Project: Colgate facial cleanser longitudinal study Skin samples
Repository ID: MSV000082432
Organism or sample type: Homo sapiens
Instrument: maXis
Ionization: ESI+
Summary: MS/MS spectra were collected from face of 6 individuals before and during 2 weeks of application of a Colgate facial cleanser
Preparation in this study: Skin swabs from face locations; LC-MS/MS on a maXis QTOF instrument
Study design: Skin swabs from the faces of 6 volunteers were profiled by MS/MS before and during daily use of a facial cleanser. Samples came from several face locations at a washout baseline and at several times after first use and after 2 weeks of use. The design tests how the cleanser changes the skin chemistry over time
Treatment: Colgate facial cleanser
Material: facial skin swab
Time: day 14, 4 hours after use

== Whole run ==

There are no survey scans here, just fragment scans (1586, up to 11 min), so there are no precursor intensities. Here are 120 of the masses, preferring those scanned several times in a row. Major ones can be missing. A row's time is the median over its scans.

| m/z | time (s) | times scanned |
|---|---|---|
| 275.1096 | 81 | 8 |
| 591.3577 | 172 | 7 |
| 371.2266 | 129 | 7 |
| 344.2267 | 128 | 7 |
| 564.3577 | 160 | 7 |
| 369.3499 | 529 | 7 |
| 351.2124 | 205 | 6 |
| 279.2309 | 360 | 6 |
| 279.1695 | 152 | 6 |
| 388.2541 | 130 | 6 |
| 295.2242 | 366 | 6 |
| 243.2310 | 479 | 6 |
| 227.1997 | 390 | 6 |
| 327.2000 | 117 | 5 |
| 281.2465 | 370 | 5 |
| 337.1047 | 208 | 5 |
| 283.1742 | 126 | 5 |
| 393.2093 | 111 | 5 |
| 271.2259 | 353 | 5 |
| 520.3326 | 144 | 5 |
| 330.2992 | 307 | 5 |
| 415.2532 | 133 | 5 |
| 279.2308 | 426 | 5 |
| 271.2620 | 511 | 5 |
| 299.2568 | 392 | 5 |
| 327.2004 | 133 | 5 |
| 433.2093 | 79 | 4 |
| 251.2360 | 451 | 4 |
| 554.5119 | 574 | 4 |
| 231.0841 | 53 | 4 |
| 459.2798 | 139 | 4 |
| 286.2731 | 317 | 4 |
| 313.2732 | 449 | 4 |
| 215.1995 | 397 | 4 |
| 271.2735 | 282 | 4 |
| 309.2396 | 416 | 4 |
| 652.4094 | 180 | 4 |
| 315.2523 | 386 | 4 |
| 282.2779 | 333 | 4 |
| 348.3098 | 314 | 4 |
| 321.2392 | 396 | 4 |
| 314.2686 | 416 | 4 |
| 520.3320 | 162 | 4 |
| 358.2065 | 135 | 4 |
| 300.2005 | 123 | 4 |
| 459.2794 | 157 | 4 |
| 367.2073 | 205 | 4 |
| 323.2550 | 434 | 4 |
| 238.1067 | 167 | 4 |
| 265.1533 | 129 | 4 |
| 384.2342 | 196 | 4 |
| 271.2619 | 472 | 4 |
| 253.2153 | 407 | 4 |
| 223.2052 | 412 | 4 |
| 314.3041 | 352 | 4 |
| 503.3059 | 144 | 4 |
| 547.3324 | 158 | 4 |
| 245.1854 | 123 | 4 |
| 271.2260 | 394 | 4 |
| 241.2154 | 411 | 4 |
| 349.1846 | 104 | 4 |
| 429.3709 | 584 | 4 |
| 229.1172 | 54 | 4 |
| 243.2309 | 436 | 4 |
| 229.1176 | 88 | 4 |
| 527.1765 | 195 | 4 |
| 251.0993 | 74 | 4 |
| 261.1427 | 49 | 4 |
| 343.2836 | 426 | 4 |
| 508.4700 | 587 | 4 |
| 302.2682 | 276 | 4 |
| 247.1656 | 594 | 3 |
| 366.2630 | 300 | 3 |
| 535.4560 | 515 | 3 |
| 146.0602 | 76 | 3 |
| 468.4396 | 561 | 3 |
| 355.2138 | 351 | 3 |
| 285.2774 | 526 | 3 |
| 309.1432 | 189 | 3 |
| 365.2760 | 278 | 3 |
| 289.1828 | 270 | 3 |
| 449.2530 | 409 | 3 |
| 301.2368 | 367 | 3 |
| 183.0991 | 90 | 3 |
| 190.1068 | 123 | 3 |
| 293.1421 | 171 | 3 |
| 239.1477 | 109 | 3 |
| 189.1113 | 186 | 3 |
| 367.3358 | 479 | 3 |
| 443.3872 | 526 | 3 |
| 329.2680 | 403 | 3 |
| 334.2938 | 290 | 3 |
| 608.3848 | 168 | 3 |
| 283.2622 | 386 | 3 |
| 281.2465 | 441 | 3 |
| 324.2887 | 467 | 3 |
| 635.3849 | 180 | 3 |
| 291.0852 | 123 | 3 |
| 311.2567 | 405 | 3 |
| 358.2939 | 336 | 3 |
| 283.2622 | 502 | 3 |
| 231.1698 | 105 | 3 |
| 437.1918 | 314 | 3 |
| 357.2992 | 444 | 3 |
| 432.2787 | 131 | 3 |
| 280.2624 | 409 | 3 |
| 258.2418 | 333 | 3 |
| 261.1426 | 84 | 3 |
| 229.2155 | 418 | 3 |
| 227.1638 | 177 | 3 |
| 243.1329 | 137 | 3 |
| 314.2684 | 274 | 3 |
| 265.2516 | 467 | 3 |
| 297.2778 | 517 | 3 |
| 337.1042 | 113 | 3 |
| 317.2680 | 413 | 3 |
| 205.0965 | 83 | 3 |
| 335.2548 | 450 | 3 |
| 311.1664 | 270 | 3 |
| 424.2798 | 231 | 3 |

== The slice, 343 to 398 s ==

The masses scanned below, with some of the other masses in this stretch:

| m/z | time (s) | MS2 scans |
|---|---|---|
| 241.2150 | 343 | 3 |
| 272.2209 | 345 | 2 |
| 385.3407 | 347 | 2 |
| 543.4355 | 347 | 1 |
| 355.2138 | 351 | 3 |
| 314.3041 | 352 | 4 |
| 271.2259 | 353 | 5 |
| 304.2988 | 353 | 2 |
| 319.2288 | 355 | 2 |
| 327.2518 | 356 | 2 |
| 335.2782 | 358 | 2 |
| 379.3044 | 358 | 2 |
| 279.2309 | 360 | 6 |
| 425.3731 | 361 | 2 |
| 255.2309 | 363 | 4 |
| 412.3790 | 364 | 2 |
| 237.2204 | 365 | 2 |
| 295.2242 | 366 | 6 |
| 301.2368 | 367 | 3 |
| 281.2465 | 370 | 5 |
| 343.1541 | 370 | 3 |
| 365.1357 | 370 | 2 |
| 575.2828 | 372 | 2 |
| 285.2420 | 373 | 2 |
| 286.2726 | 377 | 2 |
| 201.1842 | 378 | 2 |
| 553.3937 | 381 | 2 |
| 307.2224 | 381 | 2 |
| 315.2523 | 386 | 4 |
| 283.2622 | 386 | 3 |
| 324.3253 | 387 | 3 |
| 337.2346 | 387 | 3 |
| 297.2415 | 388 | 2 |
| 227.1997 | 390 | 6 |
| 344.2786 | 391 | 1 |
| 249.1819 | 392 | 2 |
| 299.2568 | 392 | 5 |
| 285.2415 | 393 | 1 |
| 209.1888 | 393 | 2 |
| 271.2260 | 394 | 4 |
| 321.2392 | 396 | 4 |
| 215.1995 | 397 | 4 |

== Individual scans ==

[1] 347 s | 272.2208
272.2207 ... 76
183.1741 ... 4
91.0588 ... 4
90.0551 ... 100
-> [M+H]+ of C15H29NO3; probably 2-(dodecanoylamino)propanoic acid, CCCCCCCCCCCC(=O)NC(C)C(=O)O or a near isomer. Likely class: Carboxylic acids and derivatives.
Possible structures for C15H29NO3 [M+H]+ (probability): 2-(dodecanoylamino)propanoic acid, CCCCCCCCCCCC(=O)NC(C)C(=O)O (0.40) | N-Dodecanoyl-N-methylglycine, CCCCCCCCCCCC(=O)N(C)CC(=O)O (0.17) | not listed (0.43)
Peak formulas, by exact mass: 90.0551 = C3H8NO2+ | 183.1741 = C12H23O+ (loss of C3H7NO2) | 272.2207 = precursor

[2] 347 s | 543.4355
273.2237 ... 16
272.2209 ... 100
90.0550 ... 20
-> Elutes with scan 1, and the two masses fit one molecule, C15H29NO3, as [M+H]+ there and [2M+H]+ here. The ion is then C30H59N2O6+.
Peak formulas, by exact mass: 90.0550 = C3H8NO2+ | 272.2209 = C15H30NO3+

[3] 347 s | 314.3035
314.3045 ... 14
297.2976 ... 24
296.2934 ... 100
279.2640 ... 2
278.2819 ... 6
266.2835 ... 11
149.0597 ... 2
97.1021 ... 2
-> Ion C19H40NO2+, likely [M+H]+ of C19H39NO2; structure open.
Peak formulas, by exact mass: 266.2835 = C18H36N+ (loss of CH4O2) | 278.2819 = C19H36N+ (loss of 2 H2O) | 296.2934 = C19H38NO+ (loss of H2O) | 314.3045 = precursor

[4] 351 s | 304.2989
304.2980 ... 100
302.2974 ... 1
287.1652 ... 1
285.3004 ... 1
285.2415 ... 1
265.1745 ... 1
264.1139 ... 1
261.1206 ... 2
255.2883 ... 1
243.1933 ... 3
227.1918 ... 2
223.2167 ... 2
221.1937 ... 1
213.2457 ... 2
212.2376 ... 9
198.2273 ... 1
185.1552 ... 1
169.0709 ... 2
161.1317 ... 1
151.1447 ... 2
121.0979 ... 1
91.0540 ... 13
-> Composition C21H38N+; not identified further.
Peak formulas, by exact mass: 91.0540 = C7H7+ | 161.1317 = C12H17+ | 212.2376 = C14H30N+ (loss of C7H8) | 304.2980 = precursor

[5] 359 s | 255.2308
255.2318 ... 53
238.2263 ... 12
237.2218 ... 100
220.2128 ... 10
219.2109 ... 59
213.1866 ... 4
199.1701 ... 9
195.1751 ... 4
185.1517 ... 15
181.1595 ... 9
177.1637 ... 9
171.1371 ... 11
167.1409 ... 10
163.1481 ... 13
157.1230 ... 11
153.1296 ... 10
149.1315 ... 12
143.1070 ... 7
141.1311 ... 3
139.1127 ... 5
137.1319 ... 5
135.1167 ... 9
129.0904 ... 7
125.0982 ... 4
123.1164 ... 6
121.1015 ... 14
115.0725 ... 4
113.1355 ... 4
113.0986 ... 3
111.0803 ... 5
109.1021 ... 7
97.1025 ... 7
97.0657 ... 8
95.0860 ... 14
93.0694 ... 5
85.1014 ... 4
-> Lipid FA 16:1 (C16H30O2, [M+H]+); chains and positions are not fixed.
Peak formulas, by exact mass: 93.0694 = C7H9+ | 95.0860 = C7H11+ | 97.0657 = C6H9O+ | 111.0803 = C7H11O+ | 121.1015 = C9H13+ | 123.1164 = C9H15+ | 129.0904 = C7H13O2+ | 135.1167 = C10H15+ | 137.1319 = C10H17+ | 143.1070 = C8H15O2+ | 157.1230 = C9H17O2+ (loss of C7H14) | 171.1371 = C10H19O2+ (loss of C6H12) | 177.1637 = C13H21+ | 181.1595 = C12H21O+ (loss of C4H10O) | 185.1517 = C11H21O2+ (loss of C5H10) | 195.1751 = C13H23O+ (loss of C3H8O) | 199.1701 = C12H23O2+ (loss of C4H8) | 219.2109 = C16H27+ (loss of 2 H2O) | 237.2218 = C16H29O+ (loss of H2O) | 255.2318 = precursor

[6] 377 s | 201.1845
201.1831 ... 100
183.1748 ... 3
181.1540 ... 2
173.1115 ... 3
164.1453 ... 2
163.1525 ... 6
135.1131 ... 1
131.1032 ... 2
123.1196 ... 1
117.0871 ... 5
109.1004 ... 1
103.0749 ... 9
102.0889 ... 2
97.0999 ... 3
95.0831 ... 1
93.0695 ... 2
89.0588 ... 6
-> Ion C12H25O2+, likely [M+H]+ of C12H24O2; structure open. Likely class: Fatty Acyls.
Possible structures for C12H24O2 [M+H]+ (probability): Methyl undecanoate, CCCCCCCCCCC(=O)OC (0.35) | Dodecanoic acid, CCCCCCCCCCCC(=O)O (0.16) | Decyl acetate, CCCCCCCCCCOC(C)=O (0.07) | not listed (0.42)
Peak formulas, by exact mass: 93.0695 = C7H9+ | 97.0999 = C7H13+ | 103.0749 = C5H11O2+ (loss of C7H14) | 109.1004 = C8H13+ | 183.1748 = C12H23O+ (loss of H2O) | 201.1831 = precursor

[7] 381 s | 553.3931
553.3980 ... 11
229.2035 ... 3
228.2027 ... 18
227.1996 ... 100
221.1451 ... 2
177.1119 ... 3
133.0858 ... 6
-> Composition C28H57O10+; not identified further.
Peak formulas, by exact mass: 133.0858 = C6H13O3+ | 227.1996 = C14H27O2+ | 553.3980 = precursor

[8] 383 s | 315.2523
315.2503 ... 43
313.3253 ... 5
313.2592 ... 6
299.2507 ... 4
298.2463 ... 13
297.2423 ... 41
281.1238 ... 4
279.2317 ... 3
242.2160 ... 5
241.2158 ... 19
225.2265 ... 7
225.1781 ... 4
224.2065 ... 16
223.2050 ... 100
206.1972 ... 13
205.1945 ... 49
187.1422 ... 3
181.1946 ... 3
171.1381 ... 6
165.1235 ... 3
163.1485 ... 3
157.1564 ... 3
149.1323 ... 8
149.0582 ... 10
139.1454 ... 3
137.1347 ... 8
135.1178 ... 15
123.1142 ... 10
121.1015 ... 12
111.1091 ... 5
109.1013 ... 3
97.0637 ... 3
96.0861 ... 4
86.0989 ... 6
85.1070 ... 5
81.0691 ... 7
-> Ion C18H35O4+, likely [M+H]+ of C18H34O4; structure open.
Peak formulas, by exact mass: 81.0691 = C6H9+ | 121.1015 = C9H13+ | 149.1323 = C11H17+ | 171.1381 = C10H19O2+ | 205.1945 = C15H25+ | 223.2050 = C15H27O+ (loss of C3H8O3) | 241.2158 = C15H29O2+ (loss of C3H6O2) | 297.2423 = C18H33O3+ (loss of H2O) | 315.2503 = precursor

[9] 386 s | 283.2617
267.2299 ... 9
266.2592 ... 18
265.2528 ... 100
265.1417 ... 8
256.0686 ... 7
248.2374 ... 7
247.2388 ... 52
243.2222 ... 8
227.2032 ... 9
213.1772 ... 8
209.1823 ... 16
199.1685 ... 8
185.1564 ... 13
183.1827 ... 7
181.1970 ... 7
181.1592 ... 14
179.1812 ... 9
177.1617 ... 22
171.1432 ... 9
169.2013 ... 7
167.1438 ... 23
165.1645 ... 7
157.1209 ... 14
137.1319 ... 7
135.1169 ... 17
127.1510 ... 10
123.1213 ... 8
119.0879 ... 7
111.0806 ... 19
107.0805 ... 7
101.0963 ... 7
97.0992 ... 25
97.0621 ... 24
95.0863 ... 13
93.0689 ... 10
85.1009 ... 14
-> Composition C18H35O2+; not identified further.
Peak formulas, by exact mass: 85.1009 = C6H13+ | 93.0689 = C7H9+ | 95.0863 = C7H11+ | 101.0963 = C6H13O+ | 111.0806 = C7H11O+ | 135.1169 = C10H15+ | 137.1319 = C10H17+ | 157.1209 = C9H17O2+ | 165.1645 = C12H21+ | 181.1592 = C12H21O+ | 199.1685 = C12H23O2+ (loss of C6H12) | 265.2528 = C18H33O+ (loss of H2O) | 267.2299 = C17H31O2+ (loss of CH4)

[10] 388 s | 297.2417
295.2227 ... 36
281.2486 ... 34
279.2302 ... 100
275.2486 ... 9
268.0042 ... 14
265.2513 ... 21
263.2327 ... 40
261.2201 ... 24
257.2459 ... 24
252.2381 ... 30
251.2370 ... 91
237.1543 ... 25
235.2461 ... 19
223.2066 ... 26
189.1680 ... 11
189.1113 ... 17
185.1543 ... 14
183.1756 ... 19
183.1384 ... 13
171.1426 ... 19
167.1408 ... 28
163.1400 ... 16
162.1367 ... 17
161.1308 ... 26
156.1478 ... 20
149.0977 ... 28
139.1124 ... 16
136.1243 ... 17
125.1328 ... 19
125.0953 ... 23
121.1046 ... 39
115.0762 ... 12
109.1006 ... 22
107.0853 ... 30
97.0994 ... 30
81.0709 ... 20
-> Composition C18H33O3+; not identified further.
Peak formulas, by exact mass: 81.0709 = C6H9+ | 107.0853 = C8H11+ | 109.1006 = C8H13+ | 115.0762 = C6H11O2+ | 125.0953 = C8H13O+ | 125.1328 = C9H17+ | 139.1124 = C9H15O+ | 161.1308 = C12H17+ | 183.1384 = C11H19O2+ | 185.1543 = C11H21O2+ | 223.2066 = C15H27O+ (loss of C3H6O2) | 251.2370 = C17H31O+ (loss of CH2O2) | 261.2201 = C18H29O+ (loss of 2 H2O) | 279.2302 = C18H31O2+ (loss of H2O)

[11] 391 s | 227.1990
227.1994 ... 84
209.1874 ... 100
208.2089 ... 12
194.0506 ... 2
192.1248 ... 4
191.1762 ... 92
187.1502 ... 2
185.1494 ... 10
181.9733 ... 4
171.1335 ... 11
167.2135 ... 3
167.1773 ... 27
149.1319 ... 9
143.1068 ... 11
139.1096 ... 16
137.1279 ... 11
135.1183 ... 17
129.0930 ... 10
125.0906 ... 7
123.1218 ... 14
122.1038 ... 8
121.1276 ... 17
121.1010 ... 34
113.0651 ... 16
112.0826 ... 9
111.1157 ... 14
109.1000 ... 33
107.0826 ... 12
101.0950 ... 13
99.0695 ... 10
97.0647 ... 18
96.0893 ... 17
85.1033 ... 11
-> Ion C14H27O2+, likely [M+H]+ of C14H26O2; structure open.

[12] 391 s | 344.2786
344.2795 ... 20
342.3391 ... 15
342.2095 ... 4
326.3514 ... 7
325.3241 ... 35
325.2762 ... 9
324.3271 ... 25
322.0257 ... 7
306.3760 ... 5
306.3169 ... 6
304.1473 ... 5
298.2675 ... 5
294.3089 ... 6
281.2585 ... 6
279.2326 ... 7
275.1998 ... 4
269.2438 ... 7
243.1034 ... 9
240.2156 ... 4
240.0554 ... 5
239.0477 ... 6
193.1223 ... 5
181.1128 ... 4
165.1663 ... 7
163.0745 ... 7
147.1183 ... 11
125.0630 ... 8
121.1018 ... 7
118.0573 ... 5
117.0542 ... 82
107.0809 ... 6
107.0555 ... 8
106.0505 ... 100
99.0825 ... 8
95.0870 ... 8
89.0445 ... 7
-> Composition C19H38NO4+; not identified further.
Peak formulas, by exact mass: 106.0505 = C3H8NO3+ | 117.0542 = C5H9O3+ | 121.1018 = C9H13+ | 163.0745 = C10H11O2+ | 279.2326 = C18H31O2+ | 344.2795 = precursor

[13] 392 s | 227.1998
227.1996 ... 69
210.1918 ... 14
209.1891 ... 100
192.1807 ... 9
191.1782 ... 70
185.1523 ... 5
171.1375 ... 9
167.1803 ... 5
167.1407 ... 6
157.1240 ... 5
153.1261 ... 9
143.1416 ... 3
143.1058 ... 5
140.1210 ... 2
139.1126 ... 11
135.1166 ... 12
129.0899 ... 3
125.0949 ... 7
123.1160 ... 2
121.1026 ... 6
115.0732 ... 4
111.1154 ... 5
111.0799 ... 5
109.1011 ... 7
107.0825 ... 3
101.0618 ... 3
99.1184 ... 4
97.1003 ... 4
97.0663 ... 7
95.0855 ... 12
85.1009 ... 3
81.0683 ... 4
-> Tentatively delta-Tetradecalactone, CCCCCCCCCC1CCCC(=O)O1 or a related isomer (C14H26O2, [M+H]+).
Possible structures for C14H26O2 [M+H]+ (probability): delta-Tetradecalactone, CCCCCCCCCC1CCCC(=O)O1 (0.20) | gamma-Tetradecalactone, CCCCCCCCCCC1CCC(=O)O1 (0.07) | 8-heptyloxocan-2-one, CCCCCCCC1CCCCCC(=O)O1 (0.04) | not listed (0.69)
Peak formulas, by exact mass: 81.0683 = C6H9+ | 95.0855 = C7H11+ | 97.1003 = C7H13+ | 109.1011 = C8H13+ | 111.0799 = C7H11O+ | 111.1154 = C8H15+ | 125.0949 = C8H13O+ | 143.1058 = C8H15O2+ (loss of C6H12) | 153.1261 = C10H17O+ (loss of C4H10O) | 171.1375 = C10H19O2+ (loss of C4H8) | 185.1523 = C11H21O2+ (loss of C3H6) | 191.1782 = C14H23+ (loss of 2 H2O) | 209.1891 = C14H25O+ (loss of H2O) | 227.1996 = precursor

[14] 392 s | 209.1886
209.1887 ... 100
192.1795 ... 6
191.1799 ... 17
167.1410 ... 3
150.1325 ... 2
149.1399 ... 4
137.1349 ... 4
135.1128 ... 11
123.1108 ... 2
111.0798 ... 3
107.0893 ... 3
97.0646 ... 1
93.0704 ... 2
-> Elutes with scan 13, and together they fit one molecule, C14H26O2, as [M+H]+ there and [M+H-H2O]+ here. The ion is then C14H25O+.

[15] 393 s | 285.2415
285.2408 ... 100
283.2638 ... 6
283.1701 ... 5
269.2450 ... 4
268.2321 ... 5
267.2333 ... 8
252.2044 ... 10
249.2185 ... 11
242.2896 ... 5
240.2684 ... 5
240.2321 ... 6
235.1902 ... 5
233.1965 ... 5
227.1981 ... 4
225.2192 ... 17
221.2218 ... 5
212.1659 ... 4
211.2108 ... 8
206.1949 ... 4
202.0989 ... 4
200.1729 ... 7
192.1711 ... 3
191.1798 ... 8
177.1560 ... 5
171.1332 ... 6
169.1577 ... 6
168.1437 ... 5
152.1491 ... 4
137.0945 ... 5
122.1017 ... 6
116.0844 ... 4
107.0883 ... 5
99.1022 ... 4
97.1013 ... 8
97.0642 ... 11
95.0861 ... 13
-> Composition C17H33O3+; not identified further.

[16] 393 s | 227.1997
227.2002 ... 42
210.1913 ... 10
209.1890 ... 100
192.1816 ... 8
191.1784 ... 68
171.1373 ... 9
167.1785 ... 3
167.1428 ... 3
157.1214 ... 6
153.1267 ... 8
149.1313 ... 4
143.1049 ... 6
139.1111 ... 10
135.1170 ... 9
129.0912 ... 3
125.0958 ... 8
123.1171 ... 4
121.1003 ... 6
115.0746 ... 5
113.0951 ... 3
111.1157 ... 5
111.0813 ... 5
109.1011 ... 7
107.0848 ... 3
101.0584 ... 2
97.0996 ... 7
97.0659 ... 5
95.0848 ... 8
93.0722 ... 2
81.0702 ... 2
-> Composition C14H27O2+; not identified further.
Peak formulas, by exact mass: 95.0848 = C7H11+ | 97.0996 = C7H13+ | 109.1011 = C8H13+ | 111.0813 = C7H11O+ | 111.1157 = C8H15+ | 115.0746 = C6H11O2+ | 121.1003 = C9H13+ | 123.1171 = C9H15+ | 125.0958 = C8H13O+ | 139.1111 = C9H15O+ (loss of C5H12O) | 143.1049 = C8H15O2+ (loss of C6H12) | 153.1267 = C10H17O+ (loss of C4H10O) | 157.1214 = C9H17O2+ (loss of C5H10) | 171.1373 = C10H19O2+ (loss of C4H8) | 191.1784 = C14H23+ (loss of 2 H2O) | 209.1890 = C14H25O+ (loss of H2O) | 227.2002 = precursor

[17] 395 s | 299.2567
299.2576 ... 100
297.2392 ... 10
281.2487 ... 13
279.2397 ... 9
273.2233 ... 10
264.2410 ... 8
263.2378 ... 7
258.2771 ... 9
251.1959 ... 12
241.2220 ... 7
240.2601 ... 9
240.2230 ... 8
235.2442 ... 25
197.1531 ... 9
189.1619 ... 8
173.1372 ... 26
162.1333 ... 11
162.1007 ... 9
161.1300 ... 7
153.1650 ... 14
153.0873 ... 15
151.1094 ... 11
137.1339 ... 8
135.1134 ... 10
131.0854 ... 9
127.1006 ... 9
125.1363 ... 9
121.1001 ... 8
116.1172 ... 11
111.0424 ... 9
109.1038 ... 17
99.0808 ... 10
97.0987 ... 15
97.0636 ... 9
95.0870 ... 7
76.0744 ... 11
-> Tentative composition C18H35O3+.

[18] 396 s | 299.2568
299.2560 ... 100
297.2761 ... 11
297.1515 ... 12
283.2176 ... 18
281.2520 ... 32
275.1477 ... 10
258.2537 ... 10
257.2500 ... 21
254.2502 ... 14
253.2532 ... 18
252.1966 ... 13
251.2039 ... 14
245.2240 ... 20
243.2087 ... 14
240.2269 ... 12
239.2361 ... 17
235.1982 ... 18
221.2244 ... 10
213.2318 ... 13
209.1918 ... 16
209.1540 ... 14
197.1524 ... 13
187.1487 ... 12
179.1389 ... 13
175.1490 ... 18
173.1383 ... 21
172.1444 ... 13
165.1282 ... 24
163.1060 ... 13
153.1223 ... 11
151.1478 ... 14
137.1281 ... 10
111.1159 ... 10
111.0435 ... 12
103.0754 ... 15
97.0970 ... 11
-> Tentative composition C18H35O3+.

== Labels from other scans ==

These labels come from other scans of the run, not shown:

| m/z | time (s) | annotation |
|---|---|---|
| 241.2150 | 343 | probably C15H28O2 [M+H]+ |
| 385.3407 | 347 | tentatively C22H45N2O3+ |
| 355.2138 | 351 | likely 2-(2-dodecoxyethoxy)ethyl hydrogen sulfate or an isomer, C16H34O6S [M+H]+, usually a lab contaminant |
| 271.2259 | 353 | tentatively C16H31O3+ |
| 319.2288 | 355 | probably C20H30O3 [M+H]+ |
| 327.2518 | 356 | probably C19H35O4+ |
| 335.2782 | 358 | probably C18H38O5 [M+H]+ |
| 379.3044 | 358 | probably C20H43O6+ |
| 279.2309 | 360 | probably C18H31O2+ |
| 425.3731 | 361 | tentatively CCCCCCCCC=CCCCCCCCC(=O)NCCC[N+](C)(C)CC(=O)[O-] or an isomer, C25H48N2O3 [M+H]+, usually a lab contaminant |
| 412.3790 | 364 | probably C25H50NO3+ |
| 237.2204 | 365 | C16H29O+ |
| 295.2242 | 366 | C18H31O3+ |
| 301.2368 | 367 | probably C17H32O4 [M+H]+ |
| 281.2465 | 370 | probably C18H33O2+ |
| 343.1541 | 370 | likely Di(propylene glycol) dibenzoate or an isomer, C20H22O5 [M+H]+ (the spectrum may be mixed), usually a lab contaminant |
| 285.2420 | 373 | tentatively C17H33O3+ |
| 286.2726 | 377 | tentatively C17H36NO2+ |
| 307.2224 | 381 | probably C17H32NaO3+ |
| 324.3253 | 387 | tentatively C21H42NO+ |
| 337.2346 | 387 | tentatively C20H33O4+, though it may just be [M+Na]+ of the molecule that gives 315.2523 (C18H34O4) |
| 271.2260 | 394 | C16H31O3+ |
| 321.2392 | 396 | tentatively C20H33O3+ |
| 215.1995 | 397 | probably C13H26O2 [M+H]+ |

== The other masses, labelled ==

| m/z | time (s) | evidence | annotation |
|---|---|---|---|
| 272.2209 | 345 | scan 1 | likely 2-(dodecanoylamino)propanoic acid or an isomer, C15H29NO3 [M+H]+ |
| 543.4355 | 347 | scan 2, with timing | probably [2M+H]+ of the molecule that gives 272.2209 (likely 2-(dodecanoylamino)propanoic acid or an isomer) |
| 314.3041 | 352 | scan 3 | probably C19H39NO2 [M+H]+ |
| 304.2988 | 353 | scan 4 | C21H38N+ |
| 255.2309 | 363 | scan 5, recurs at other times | FA 16:1, C16H30O2 [M+H]+ (perhaps background, or a peak's tail) |
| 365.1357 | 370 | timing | probably [M+Na]+ of the molecule that gives 343.1541 (likely Di(propylene glycol) dibenzoate or an isomer), usually a lab contaminant |
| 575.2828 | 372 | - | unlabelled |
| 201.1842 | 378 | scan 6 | probably C12H24O2 [M+H]+ |
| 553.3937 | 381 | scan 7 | C28H57O10+ |
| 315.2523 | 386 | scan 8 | probably C18H34O4 [M+H]+ |
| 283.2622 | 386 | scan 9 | C18H35O2+ |
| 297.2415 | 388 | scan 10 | C18H33O3+ |
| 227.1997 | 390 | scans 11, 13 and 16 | tentatively delta-Tetradecalactone or an isomer, C14H26O2 [M+H]+ |
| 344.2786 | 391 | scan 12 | C19H38NO4+ |
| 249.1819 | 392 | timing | probably [M+Na]+ of the molecule that gives 227.1997 (tentatively delta-Tetradecalactone or an isomer) |
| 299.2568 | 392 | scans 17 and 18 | tentatively C18H35O3+ |
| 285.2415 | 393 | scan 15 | probably C17H33O3+ |
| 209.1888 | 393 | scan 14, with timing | probably [M+H-H2O]+ of the molecule that gives 227.1997 (tentatively delta-Tetradecalactone or an isomer) |

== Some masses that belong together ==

- At 345 s, 2 masses probably come from one molecule, likely 2-(dodecanoylamino)propanoic acid or an isomer (C15H29NO3): 272.2209 [M+H]+ and 543.4355 [2M+H]+.
- At 370 s, 2 masses probably come from one molecule, likely Di(propylene glycol) dibenzoate or an isomer (C20H22O5), usually a lab contaminant: 343.1541 [M+H]+ and 365.1357 [M+Na]+.
- At 390 s, 3 masses probably come from one molecule, tentatively delta-Tetradecalactone or an isomer (C14H26O2): 227.1997 [M+H]+, 249.1819 [M+Na]+ and 209.1888 [M+H-H2O]+.